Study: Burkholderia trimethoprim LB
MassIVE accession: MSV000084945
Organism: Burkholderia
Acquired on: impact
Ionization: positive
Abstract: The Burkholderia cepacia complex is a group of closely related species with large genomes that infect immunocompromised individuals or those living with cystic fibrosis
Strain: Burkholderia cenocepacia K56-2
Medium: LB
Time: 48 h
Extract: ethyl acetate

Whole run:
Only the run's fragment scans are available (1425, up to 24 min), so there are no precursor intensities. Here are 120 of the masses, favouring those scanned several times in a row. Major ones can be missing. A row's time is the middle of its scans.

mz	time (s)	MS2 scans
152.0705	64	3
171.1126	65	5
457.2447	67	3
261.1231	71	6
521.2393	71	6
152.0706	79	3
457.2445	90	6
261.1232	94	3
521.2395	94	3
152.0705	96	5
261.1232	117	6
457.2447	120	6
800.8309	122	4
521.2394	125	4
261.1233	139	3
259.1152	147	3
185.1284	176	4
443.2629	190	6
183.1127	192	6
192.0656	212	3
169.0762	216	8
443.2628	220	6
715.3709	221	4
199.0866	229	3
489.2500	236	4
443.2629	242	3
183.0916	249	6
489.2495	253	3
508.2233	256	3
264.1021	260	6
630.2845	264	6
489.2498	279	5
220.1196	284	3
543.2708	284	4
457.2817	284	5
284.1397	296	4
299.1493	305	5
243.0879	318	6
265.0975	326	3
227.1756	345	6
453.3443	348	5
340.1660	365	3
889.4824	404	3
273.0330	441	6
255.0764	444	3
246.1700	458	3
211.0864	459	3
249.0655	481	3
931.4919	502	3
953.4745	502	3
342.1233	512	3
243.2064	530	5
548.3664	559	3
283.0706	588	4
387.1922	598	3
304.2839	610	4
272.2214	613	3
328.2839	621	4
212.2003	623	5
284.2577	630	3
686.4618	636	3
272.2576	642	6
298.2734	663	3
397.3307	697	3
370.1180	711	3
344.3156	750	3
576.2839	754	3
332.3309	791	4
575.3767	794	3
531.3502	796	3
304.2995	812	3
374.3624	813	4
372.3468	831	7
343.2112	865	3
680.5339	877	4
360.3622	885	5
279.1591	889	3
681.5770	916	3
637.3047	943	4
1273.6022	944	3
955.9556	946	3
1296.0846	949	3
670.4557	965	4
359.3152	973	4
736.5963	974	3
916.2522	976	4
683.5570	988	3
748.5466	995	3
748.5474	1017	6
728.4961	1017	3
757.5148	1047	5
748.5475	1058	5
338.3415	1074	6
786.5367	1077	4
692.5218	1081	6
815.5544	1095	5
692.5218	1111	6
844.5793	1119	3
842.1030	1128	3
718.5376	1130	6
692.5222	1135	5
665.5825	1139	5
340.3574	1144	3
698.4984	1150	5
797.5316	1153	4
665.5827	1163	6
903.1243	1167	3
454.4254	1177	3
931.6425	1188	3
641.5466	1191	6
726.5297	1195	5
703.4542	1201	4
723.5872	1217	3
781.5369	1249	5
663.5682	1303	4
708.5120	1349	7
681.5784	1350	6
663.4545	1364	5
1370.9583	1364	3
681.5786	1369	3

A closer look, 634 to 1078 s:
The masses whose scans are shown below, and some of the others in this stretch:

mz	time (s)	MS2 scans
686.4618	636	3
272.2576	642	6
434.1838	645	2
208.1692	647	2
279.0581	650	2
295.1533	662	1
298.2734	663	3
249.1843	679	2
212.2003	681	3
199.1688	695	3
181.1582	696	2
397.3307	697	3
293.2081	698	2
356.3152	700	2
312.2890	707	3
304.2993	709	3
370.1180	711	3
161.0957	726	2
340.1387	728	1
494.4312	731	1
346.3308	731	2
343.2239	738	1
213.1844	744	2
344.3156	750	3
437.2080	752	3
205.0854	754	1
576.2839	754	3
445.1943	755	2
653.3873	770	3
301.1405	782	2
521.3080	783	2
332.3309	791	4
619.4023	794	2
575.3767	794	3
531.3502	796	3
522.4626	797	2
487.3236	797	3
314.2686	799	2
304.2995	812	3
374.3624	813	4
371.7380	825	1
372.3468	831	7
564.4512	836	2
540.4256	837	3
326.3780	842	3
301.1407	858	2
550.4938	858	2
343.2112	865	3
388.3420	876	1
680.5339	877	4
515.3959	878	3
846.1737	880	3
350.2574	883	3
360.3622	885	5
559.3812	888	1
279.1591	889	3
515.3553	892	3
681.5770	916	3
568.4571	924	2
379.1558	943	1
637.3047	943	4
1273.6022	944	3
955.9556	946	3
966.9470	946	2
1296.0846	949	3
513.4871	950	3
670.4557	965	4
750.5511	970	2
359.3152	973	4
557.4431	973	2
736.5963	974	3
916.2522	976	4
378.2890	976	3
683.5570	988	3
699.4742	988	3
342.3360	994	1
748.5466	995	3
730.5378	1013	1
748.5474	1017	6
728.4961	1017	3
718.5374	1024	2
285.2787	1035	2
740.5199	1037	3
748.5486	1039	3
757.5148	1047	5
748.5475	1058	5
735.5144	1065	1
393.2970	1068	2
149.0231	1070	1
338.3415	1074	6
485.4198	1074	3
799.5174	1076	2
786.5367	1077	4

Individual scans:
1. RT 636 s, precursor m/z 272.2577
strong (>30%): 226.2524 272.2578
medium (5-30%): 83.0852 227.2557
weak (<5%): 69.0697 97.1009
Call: [M+H]+ of C16H33NO2; a weak lead is 2-aminohexadecanoic acid, CCCCCCCCCCCCCCC(N)C(=O)O or something close to it. (p = 0.53). Class: Carboxylic acids and derivatives.
Annotated peaks: 83.0852: C6H11+ | 226.2524: C15H32N+ (loss of CH2O2) | 272.2578: precursor

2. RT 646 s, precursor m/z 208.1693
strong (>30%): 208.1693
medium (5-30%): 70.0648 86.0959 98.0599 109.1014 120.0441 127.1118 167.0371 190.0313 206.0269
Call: Tentative composition C13H22NO+. (p = 0.60).
Annotated peaks: 70.0648: C4H8N+ | 86.0959: C5H12N+ | 98.0599: C5H8NO+ | 109.1014: C8H13+ (loss of C5H9NO) | 127.1118: C8H15O+ (loss of C5H7N) | 208.1693: precursor

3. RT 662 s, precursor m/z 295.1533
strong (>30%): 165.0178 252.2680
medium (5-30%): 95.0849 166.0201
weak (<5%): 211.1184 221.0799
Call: Likely formula C16H22O5 ([M+H]+, ion C16H23O5+). (p = 0.77). Class: Benzene and substituted derivatives.
Possible structures for C16H22O5 [M+H]+ (probability): dibutyl 4-hydroxybenzene-1,2-dicarboxylate, CCCCOC(=O)c1ccc(O)cc1C(=O)OCCCC: 8% | dibutyl 3-hydroxybenzene-1,2-dicarboxylate, CCCCOC(=O)c1cccc(O)c1C(=O)OCCCC (in silico): 4% | CC(C)COC(=O)c1cccc(O)c1C(=O)OCC(C)C (in silico): 3% | none of these: 85%
Annotated peaks: 95.0849: C7H11+ | 165.0178: C8H5O4+ | 221.0799: C12H13O4+ (loss of C4H10O)

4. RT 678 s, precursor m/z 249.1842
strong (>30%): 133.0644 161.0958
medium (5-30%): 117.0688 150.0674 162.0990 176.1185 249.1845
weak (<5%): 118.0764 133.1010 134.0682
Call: Likely formula C16H24O2 ([M+H]+, ion C16H25O2+). (p = 0.89).
Annotated peaks: 117.0688: C9H9+ | 133.0644: C9H9O+ | 161.0958: C11H13O+ (loss of C5H12O) | 249.1845: precursor

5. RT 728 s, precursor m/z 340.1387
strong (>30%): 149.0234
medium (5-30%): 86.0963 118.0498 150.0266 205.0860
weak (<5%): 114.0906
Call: Tentative composition C16H22NO7+. (p = 0.73).
Annotated peaks: 86.0963: C5H12N+ | 114.0906: C6H12NO+ | 118.0498: C4H8NO3+ | 149.0234: C8H5O3+ | 205.0860: C12H13O3+

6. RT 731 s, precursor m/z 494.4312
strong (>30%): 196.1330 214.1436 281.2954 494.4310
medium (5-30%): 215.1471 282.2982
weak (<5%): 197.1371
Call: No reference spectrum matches. Ranked ion formulas (unconfirmed): C29H56N3O3+, score 0.35.

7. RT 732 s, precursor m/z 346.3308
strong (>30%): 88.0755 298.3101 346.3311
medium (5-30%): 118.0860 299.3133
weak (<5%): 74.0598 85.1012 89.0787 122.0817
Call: [M+H]+ of C20H43NO3; a weak lead is N,N-bis(2-hydroxyethyl)hexadecan-1-amine oxide, CCCCCCCCCCCCCCCC[N+]([O-])(CCO)CCO or something close to it. (p = 0.58).
Annotated peaks: 74.0598: C3H8NO+ | 85.1012: C6H13+ | 88.0755: C4H10NO+ | 118.0860: C5H12NO2+ | 122.0817: C4H12NO3+ | 298.3101: C19H40NO+ (loss of CH4O2) | 346.3311: precursor

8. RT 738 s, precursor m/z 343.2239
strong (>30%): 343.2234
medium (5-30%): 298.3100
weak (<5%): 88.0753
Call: Composition C20H32NaO3+; not identified further. This scan alone may not settle the call.

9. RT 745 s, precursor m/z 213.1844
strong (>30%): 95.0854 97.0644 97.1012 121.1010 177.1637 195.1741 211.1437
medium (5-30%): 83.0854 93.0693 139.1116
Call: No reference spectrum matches. Formula: undetermined. Precursor loses H2O to 195.1741, 2 H2O to 177.1637. Small ions: 97.1012 C7H13+, 95.0854 C7H11+, 83.0854 C6H11+.

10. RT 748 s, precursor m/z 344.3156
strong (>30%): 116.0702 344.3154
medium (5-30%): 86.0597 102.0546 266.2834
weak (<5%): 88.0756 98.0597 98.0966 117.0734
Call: [M+H]+ of C20H41NO3; probably CCCCCCCCCCCCCCCCNC(C(=O)O)C(C)O or a near isomer. (p = 0.84). Class: Carboxylic acids and derivatives.
Annotated peaks: 86.0597: C4H8NO+ | 98.0597: C5H8NO+ | 98.0966: C6H12N+ | 102.0546: C4H8NO2+ | 116.0702: C5H10NO2+ | 266.2834: C18H36N+ (loss of C2H6O3) | 344.3154: precursor

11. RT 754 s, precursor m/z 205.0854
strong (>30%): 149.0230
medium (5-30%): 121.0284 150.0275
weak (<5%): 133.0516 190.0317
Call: Likely formula C12H12O3 ([M+H]+, ion C12H13O3+). (p = 0.77).
Annotated peaks: 121.0284: C7H5O2+ (loss of C5H8O) | 149.0230: C8H5O3+ (loss of C4H8)

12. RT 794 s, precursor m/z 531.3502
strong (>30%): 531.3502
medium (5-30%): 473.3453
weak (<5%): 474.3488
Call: [M+Na]+ of C26H52O9; probably CCCCCCCCCCCCOCCOCCOCCOCCOCCOCCOCC(=O)O or a near isomer. (p = 0.70) Class: Carboxylic acids and derivatives.

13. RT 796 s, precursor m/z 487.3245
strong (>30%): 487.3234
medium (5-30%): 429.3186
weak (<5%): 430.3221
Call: [M+Na]+ of C24H48O8; probably 3,6,9,12,15,18-Hexaoxatriacontanoic acid, CCCCCCCCCCCCOCCOCCOCCOCCOCCOCC(=O)O or a near isomer. (p = 0.75) Class: Carboxylic acids and derivatives.

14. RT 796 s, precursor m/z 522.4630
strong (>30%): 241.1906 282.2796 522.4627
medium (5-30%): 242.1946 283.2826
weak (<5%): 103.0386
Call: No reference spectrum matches. Ranked ion formulas (unconfirmed): C31H60N3O3+, score 0.23.

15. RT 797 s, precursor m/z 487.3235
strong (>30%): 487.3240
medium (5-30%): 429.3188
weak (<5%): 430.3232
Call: [M+Na]+ of C24H48O8; probably 3,6,9,12,15,18-Hexaoxatriacontanoic acid, CCCCCCCCCCCCOCCOCCOCCOCCOCCOCC(=O)O or a near isomer. (p = 0.75) Class: Carboxylic acids and derivatives.

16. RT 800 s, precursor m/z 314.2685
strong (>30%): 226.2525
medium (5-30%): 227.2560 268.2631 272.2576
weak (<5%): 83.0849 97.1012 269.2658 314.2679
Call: [M+H]+ of C18H35NO3; a weak lead is 2-acetamidohexadecanoic acid, CCCCCCCCCCCCCCC(NC(C)=O)C(=O)O or something close to it. (p = 0.68). Class: Carboxylic acids and derivatives.
Annotated peaks: 83.0849: C6H11+ | 226.2525: C15H32N+ (loss of C3H4O3) | 268.2631: C17H34NO+ (loss of CH2O2) | 272.2576: C16H34NO2+ (loss of C2H2O) | 314.2679: precursor

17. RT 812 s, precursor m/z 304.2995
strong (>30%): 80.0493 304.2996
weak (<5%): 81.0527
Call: [M]+ of C21H38N: Cetylpyridinium, CCCCCCCCCCCCCCCC[n+]1ccccc1, or an isomer much like it. (p = 0.91).
Annotated peaks: 80.0493: C5H6N+ | 304.2996: precursor

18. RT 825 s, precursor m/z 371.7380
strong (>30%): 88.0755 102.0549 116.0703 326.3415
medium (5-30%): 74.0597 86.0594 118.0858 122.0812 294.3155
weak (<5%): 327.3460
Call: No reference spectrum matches. Formula: undetermined. Small ions: 122.0812 C4H12NO3+, 118.0858 C5H12NO2+, 116.0703 C5H10NO2+, 102.0549 C4H8NO2+, 88.0755 C4H10NO+, 86.0594 C4H8NO+, 74.0597 C3H8NO+.

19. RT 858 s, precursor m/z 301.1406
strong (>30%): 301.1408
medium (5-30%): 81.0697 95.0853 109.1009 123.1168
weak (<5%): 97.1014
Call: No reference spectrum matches. Ranked ion formulas (unconfirmed): C11H26O7P+, score 0.36; C13H21N2O6+, score 0.15. Small ions: 123.1168 C9H15+, 109.1009 C8H13+, 97.1014 C7H13+, 95.0853 C7H11+, 81.0697 C6H9+.

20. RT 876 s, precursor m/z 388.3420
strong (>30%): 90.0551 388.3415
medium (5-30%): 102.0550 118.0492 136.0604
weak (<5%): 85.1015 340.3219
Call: Likely formula C22H45NO4 ([M+H]+, ion C22H46NO4+). (p = 0.71). Class: Carboxylic acids and derivatives.
Possible structures for C22H45NO4 [M+H]+ (probability): CCCCCCCCCCCCCCCCCC[N+]([O-])(CCO)CC(=O)O (in silico): 13% | none of these: 87%
Annotated peaks: 85.1015: C6H13+ | 90.0551: C3H8NO2+ | 102.0550: C4H8NO2+ | 118.0492: C4H8NO3+ | 136.0604: C4H10NO4+ | 340.3219: C21H42NO2+ (loss of CH4O2) | 388.3415: precursor

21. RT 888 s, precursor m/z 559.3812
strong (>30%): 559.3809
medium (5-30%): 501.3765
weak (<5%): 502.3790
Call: [M+Na]+ of C28H56O9; a weak lead is CCCCCCCCCCCCCCOCCOCCOCCOCCOCCOCCOCC(=O)O or something close to it. (p = 0.51).
Possible structures for C28H56O9 [M+Na]+ (probability): CCCCCCCCCCCCCCOCCOCCOCCOCCOCCOCCOCC(=O)O: 41% | CCCCCCCCCCCCC(C)OCCOCCOCCOCCOCCOCCOCC(=O)O: 5% | none of these: 54%

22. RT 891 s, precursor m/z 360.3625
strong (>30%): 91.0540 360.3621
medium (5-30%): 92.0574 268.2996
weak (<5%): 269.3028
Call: [M]+ of C25H46N: Cetalkonium, CCCCCCCCCCCCCCCC[N+](C)(C)Cc1ccccc1, or an isomer much like it. (p = 0.95). Class: Benzene and substituted derivatives.
Annotated peaks: 91.0540: C7H7+ | 268.2996: C18H38N+ (loss of C7H8) | 360.3621: precursor

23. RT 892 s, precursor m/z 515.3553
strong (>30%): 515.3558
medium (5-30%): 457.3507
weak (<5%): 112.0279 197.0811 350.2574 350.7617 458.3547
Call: Likely formula C26H52O8 ([M+Na]+, ion C26H52NaO8+). (p = 0.96).
Possible structures for C26H52O8 [M+Na]+ (probability): CCCCCCCCCCCCCCOCCOCCOCCOCCOCCOCC(=O)O: 46% | none of these: 54%
Annotated peaks: 197.0811: C10H13O4+ | 515.3558: precursor

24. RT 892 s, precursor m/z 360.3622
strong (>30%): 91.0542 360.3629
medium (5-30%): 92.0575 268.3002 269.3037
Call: [M]+ of C25H46N: Cetalkonium, CCCCCCCCCCCCCCCC[N+](C)(C)Cc1ccccc1, or an isomer much like it. (p = 0.95). Class: Benzene and substituted derivatives.
Annotated peaks: 91.0542: C7H7+ | 268.3002: C18H38N+ (loss of C7H8) | 360.3629: precursor

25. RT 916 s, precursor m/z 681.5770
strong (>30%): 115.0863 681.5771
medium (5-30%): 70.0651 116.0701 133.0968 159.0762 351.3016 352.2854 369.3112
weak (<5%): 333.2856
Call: [M+H]+ of C40H76N2O6; a weak lead is CCCCCCCCCCCCCC(CC(=O)NC(CCCN)C(=O)O)OC(=O)CC(O)CCCCCCCC1CC1CCCCCC or something close to it. (p = 0.53). Class: Carboxylic acids and derivatives.
Annotated peaks: 70.0651: C4H8N+ | 115.0863: C5H11N2O+ | 116.0701: C5H10NO2+ | 133.0968: C5H13N2O2+ | 159.0762: C6H11N2O3+ | 351.3016: C21H39N2O2+ | 352.2854: C21H38NO3+ | 369.3112: C21H41N2O3+ | 681.5771: precursor

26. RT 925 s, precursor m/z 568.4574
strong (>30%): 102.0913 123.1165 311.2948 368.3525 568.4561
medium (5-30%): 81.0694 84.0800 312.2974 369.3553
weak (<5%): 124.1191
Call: Likely formula C33H61NO6 ([M+H]+, ion C33H62NO6+). (p = 0.96). Class: Fatty Acyls.
Possible structures for C33H61NO6 [M+H]+ (probability): CCCCCCCCCCCCCCCCCC(=O)OCCN1C(C)(C)CC(OC(=O)CCC(=O)O)CC1(C)C (in silico): 22% | none of these: 78%
Annotated peaks: 81.0694: C6H9+ | 84.0800: C5H10N+ | 102.0913: C5H12NO+ | 123.1165: C9H15+ | 311.2948: C20H39O2+ | 368.3525: C23H46NO2+ | 568.4561: precursor

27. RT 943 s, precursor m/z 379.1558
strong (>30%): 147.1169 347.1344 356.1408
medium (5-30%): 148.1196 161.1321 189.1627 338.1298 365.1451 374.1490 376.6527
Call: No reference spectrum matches. Formula: undetermined. Small ions: 161.1321 C12H17+, 147.1169 C11H15+.

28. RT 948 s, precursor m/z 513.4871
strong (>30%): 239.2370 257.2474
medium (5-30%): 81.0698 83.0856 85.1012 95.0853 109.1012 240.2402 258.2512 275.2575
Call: Composition C32H65O4+; not identified further. (p = 1.00). Class: Fatty Acyls.
Annotated peaks: 81.0698: C6H9+ | 83.0856: C6H11+ | 85.1012: C6H13+ | 95.0853: C7H11+ | 109.1012: C8H13+ | 239.2370: C16H31O+ | 257.2474: C16H33O2+ | 275.2575: C16H35O3+

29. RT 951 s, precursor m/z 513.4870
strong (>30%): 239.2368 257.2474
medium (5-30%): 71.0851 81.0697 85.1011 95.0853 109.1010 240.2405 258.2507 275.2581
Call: Composition C32H65O4+; not identified further. (p = 1.00). Class: Fatty Acyls.
Annotated peaks: 71.0851: C5H11+ | 81.0697: C6H9+ | 85.1011: C6H13+ | 95.0853: C7H11+ | 109.1010: C8H13+ | 239.2368: C16H31O+ | 257.2474: C16H33O2+ | 275.2581: C16H35O3+

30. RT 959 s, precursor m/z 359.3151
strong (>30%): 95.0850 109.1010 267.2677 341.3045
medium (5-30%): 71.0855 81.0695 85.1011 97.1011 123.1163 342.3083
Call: Level 3: C21H42O4 | [M+H]+ | MG 18:0 or isomer. The spectrum gives chain length, not branching or attachment site.
Annotated peaks: 71.0855: C5H11+ | 81.0695: C6H9+ | 85.1011: C6H13+ | 95.0850: C7H11+ | 97.1011: C7H13+ | 109.1010: C8H13+ | 123.1163: C9H15+ | 267.2677: C18H35O+ (loss of C3H8O3) | 341.3045: C21H41O3+ (loss of H2O)

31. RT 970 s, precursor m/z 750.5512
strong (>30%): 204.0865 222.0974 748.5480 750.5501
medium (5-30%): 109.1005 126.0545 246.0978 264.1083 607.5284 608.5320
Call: Likely formula C43H75NO9 ([M+H]+, ion C43H76NO9+). (p = 0.93). Class: Prenol lipids.
Annotated peaks: 109.1005: C8H13+ | 126.0545: C6H8NO2+ | 204.0865: C8H14NO5+ | 222.0974: C8H16NO6+ | 246.0978: C10H16NO6+ | 264.1083: C10H18NO7+ | 607.5284: C38H71O5+

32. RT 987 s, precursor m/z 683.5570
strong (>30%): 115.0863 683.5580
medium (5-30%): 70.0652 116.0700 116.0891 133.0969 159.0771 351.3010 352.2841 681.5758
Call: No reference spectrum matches. Ranked ion formulas (unconfirmed): C39H75N2O7+, score 0.31. Small ions: 133.0969 C5H13N2O2+, 116.0700 C5H10NO2+, 115.0863 C5H11N2O+, 70.0652 C4H8N+. Possible markers: 70.0652 (proline immonium).

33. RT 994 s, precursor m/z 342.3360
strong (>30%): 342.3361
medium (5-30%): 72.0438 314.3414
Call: Composition C21H44NO2+; not identified further. (p = 0.96).
Annotated peaks: 72.0438: C3H6NO+ | 314.3414: C20H44NO+ (loss of CO) | 342.3361: precursor

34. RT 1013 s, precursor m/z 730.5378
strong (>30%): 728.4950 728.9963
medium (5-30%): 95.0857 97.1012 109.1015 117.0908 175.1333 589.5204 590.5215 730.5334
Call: Tentative composition C40H77NO8P+. Much of the strong signal is not assigned to this ion.

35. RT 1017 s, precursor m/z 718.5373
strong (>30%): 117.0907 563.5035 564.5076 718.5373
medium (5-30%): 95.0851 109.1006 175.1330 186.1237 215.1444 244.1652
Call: Likely formula C39H76NO8P ([M+H]+, ion C39H77NO8P+). (p = 0.95). Class: Glycerophospholipids.
Possible structures for C39H76NO8P [M+H]+ (probability): CCCCCCCCC=CCCCCCCCC(=O)OCC(COP(=O)(O)OCCNC)OC(=O)CCCCCCCCCCCCCC: 7% | CCCCCCCCC=CCCCCCCCC(=O)OC(COC(=O)CCCCCCCCCCCCCC)COP(=O)(O)OCCNC: 4% | none of these: 89%
Annotated peaks: 95.0851: C7H11+ | 109.1006: C8H13+ | 117.0907: C6H13O2+ | 175.1330: C9H19O3+ | 563.5035: C36H67O4+ | 718.5373: precursor

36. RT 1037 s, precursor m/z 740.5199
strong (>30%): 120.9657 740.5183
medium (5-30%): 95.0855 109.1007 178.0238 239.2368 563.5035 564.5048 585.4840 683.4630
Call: Composition C39H76NNaO8P+; not identified further. (p = 0.98).
Annotated peaks: 95.0855: C7H11+ | 109.1007: C8H13+ | 178.0238: C3H10NNaO4P+ | 239.2368: C16H31O+ | 683.4630: C36H69NaO8P+ (loss of C3H7N) | 740.5183: precursor

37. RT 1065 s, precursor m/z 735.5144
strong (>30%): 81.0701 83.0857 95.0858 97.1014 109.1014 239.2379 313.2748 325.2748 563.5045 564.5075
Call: Tentative composition C39H76O10P+. (p = 0.69).
Annotated peaks: 81.0701: C6H9+ | 83.0857: C6H11+ | 95.0858: C7H11+ | 97.1014: C7H13+ | 109.1014: C8H13+ | 239.2379: C16H31O+ | 313.2748: C19H37O3+ | 325.2748: C20H37O3+ | 563.5045: C36H67O4+

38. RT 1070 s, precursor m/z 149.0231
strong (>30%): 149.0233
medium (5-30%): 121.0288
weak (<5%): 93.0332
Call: Composition C8H5O3+; not identified further. (p = 1.00).
Annotated peaks: 93.0332: C6H5O+ (loss of C2O2) | 121.0288: C7H5O2+ (loss of CO) | 149.0233: precursor

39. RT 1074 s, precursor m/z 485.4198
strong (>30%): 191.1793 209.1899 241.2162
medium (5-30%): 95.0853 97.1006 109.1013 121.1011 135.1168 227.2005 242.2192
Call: Tentative composition C29H57O5+. (p = 0.72).
Annotated peaks: 95.0853: C7H11+ | 97.1006: C7H13+ | 109.1013: C8H13+ | 121.1011: C9H13+ | 135.1168: C10H15+ | 191.1793: C14H23+ | 209.1899: C14H25O+ | 227.2005: C14H27O2+ | 241.2162: C15H29O2+

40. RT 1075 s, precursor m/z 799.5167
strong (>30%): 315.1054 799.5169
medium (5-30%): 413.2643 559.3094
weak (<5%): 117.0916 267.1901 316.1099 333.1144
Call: Tentative composition C41H76NaO13+. (p = 0.60).
Annotated peaks: 117.0916: C6H13O2+ | 333.1144: C12H22NaO9+ | 799.5169: precursor

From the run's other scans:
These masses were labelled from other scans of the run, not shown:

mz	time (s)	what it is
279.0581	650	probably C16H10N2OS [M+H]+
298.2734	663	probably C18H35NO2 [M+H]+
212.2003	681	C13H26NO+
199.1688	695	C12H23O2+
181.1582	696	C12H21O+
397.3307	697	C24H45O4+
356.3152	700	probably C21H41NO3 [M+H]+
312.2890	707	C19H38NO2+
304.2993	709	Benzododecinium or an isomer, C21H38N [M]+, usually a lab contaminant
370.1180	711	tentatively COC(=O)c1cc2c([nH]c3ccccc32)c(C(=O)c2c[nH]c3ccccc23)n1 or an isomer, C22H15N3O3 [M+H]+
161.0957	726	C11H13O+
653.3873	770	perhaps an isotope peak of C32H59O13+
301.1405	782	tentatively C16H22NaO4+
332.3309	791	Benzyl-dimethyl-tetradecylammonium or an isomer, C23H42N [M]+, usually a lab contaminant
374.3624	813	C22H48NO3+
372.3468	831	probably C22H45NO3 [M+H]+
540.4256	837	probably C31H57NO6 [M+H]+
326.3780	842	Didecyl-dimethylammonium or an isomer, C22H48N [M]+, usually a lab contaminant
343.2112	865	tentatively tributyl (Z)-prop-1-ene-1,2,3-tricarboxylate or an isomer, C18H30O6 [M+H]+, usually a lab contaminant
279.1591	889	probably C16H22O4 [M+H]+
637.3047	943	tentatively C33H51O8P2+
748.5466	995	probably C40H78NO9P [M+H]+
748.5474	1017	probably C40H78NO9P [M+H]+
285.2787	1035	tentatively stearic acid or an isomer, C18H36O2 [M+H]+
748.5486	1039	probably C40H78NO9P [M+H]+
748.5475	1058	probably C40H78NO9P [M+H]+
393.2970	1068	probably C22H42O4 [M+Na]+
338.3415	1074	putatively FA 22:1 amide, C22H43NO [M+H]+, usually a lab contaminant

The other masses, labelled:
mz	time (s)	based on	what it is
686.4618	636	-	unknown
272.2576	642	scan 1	tentatively 2-aminohexadecanoic acid or an isomer, C16H33NO2 [M+H]+
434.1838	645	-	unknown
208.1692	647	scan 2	tentatively C13H22NO+
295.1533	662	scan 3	probably C16H22O5 [M+H]+
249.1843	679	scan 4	probably C16H24O2 [M+H]+
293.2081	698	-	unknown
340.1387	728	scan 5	tentatively C16H22NO7+
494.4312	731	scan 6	unknown
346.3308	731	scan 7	tentatively N,N-bis(2-hydroxyethyl)hexadecan-1-amine oxide or an isomer, C20H43NO3 [M+H]+, usually a lab contaminant
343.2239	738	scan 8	probably C20H32NaO3+
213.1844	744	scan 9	unknown
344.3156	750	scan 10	likely CCCCCCCCCCCCCCCCNC(C(=O)O)C(C)O or an isomer, C20H41NO3 [M+H]+
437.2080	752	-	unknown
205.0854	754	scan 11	probably C12H12O3 [M+H]+
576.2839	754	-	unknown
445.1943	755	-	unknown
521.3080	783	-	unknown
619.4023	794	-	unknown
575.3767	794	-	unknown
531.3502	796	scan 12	likely CCCCCCCCCCCCOCCOCCOCCOCCOCCOCCOCC(=O)O or an isomer, C26H52O9 [M+Na]+, usually a lab contaminant
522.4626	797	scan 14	unknown
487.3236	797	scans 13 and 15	likely 3,6,9,12,15,18-Hexaoxatriacontanoic acid or an isomer, C24H48O8 [M+Na]+, usually a lab contaminant
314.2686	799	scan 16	tentatively 2-acetamidohexadecanoic acid or an isomer, C18H35NO3 [M+H]+
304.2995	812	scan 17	Cetylpyridinium or an isomer, C21H38N [M]+, usually a lab contaminant
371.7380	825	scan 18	unknown
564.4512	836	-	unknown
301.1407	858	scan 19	unknown
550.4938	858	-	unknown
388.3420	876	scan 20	probably C22H45NO4 [M+H]+
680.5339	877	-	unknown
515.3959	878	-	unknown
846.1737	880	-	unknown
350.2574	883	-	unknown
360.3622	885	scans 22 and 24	Cetalkonium or an isomer, C25H46N [M]+, usually a lab contaminant
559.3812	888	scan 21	tentatively CCCCCCCCCCCCCCOCCOCCOCCOCCOCCOCCOCC(=O)O or an isomer, C28H56O9 [M+Na]+, usually a lab contaminant
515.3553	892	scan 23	probably C26H52O8 [M+Na]+
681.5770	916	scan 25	tentatively CCCCCCCCCCCCCC(CC(=O)NC(CCCN)C(=O)O)OC(=O)CC(O)CCCCCCCC1CC1CCCCCC or an isomer, C40H76N2O6 [M+H]+
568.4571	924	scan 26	probably C33H61NO6 [M+H]+
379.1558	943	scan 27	unknown
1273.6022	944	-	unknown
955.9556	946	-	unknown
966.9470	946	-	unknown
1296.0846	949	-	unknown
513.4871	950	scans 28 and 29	C32H65O4+
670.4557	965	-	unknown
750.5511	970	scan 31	probably C43H75NO9 [M+H]+
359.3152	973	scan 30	tentatively MG 18:0 or an isomer, C21H42O4 [M+H]+
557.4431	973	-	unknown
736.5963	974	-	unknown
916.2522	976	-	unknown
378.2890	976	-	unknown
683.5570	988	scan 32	unknown
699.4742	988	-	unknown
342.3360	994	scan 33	C21H44NO2+
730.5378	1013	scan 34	tentatively C40H77NO8P+ (the spectrum may be mixed)
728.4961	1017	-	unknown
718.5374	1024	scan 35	probably C39H76NO8P [M+H]+
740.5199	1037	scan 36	C39H76NNaO8P+
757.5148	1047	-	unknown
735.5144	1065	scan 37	tentatively C39H76O10P+
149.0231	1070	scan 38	C8H5O3+
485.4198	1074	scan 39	tentatively C29H57O5+
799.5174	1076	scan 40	tentatively C41H76NaO13+
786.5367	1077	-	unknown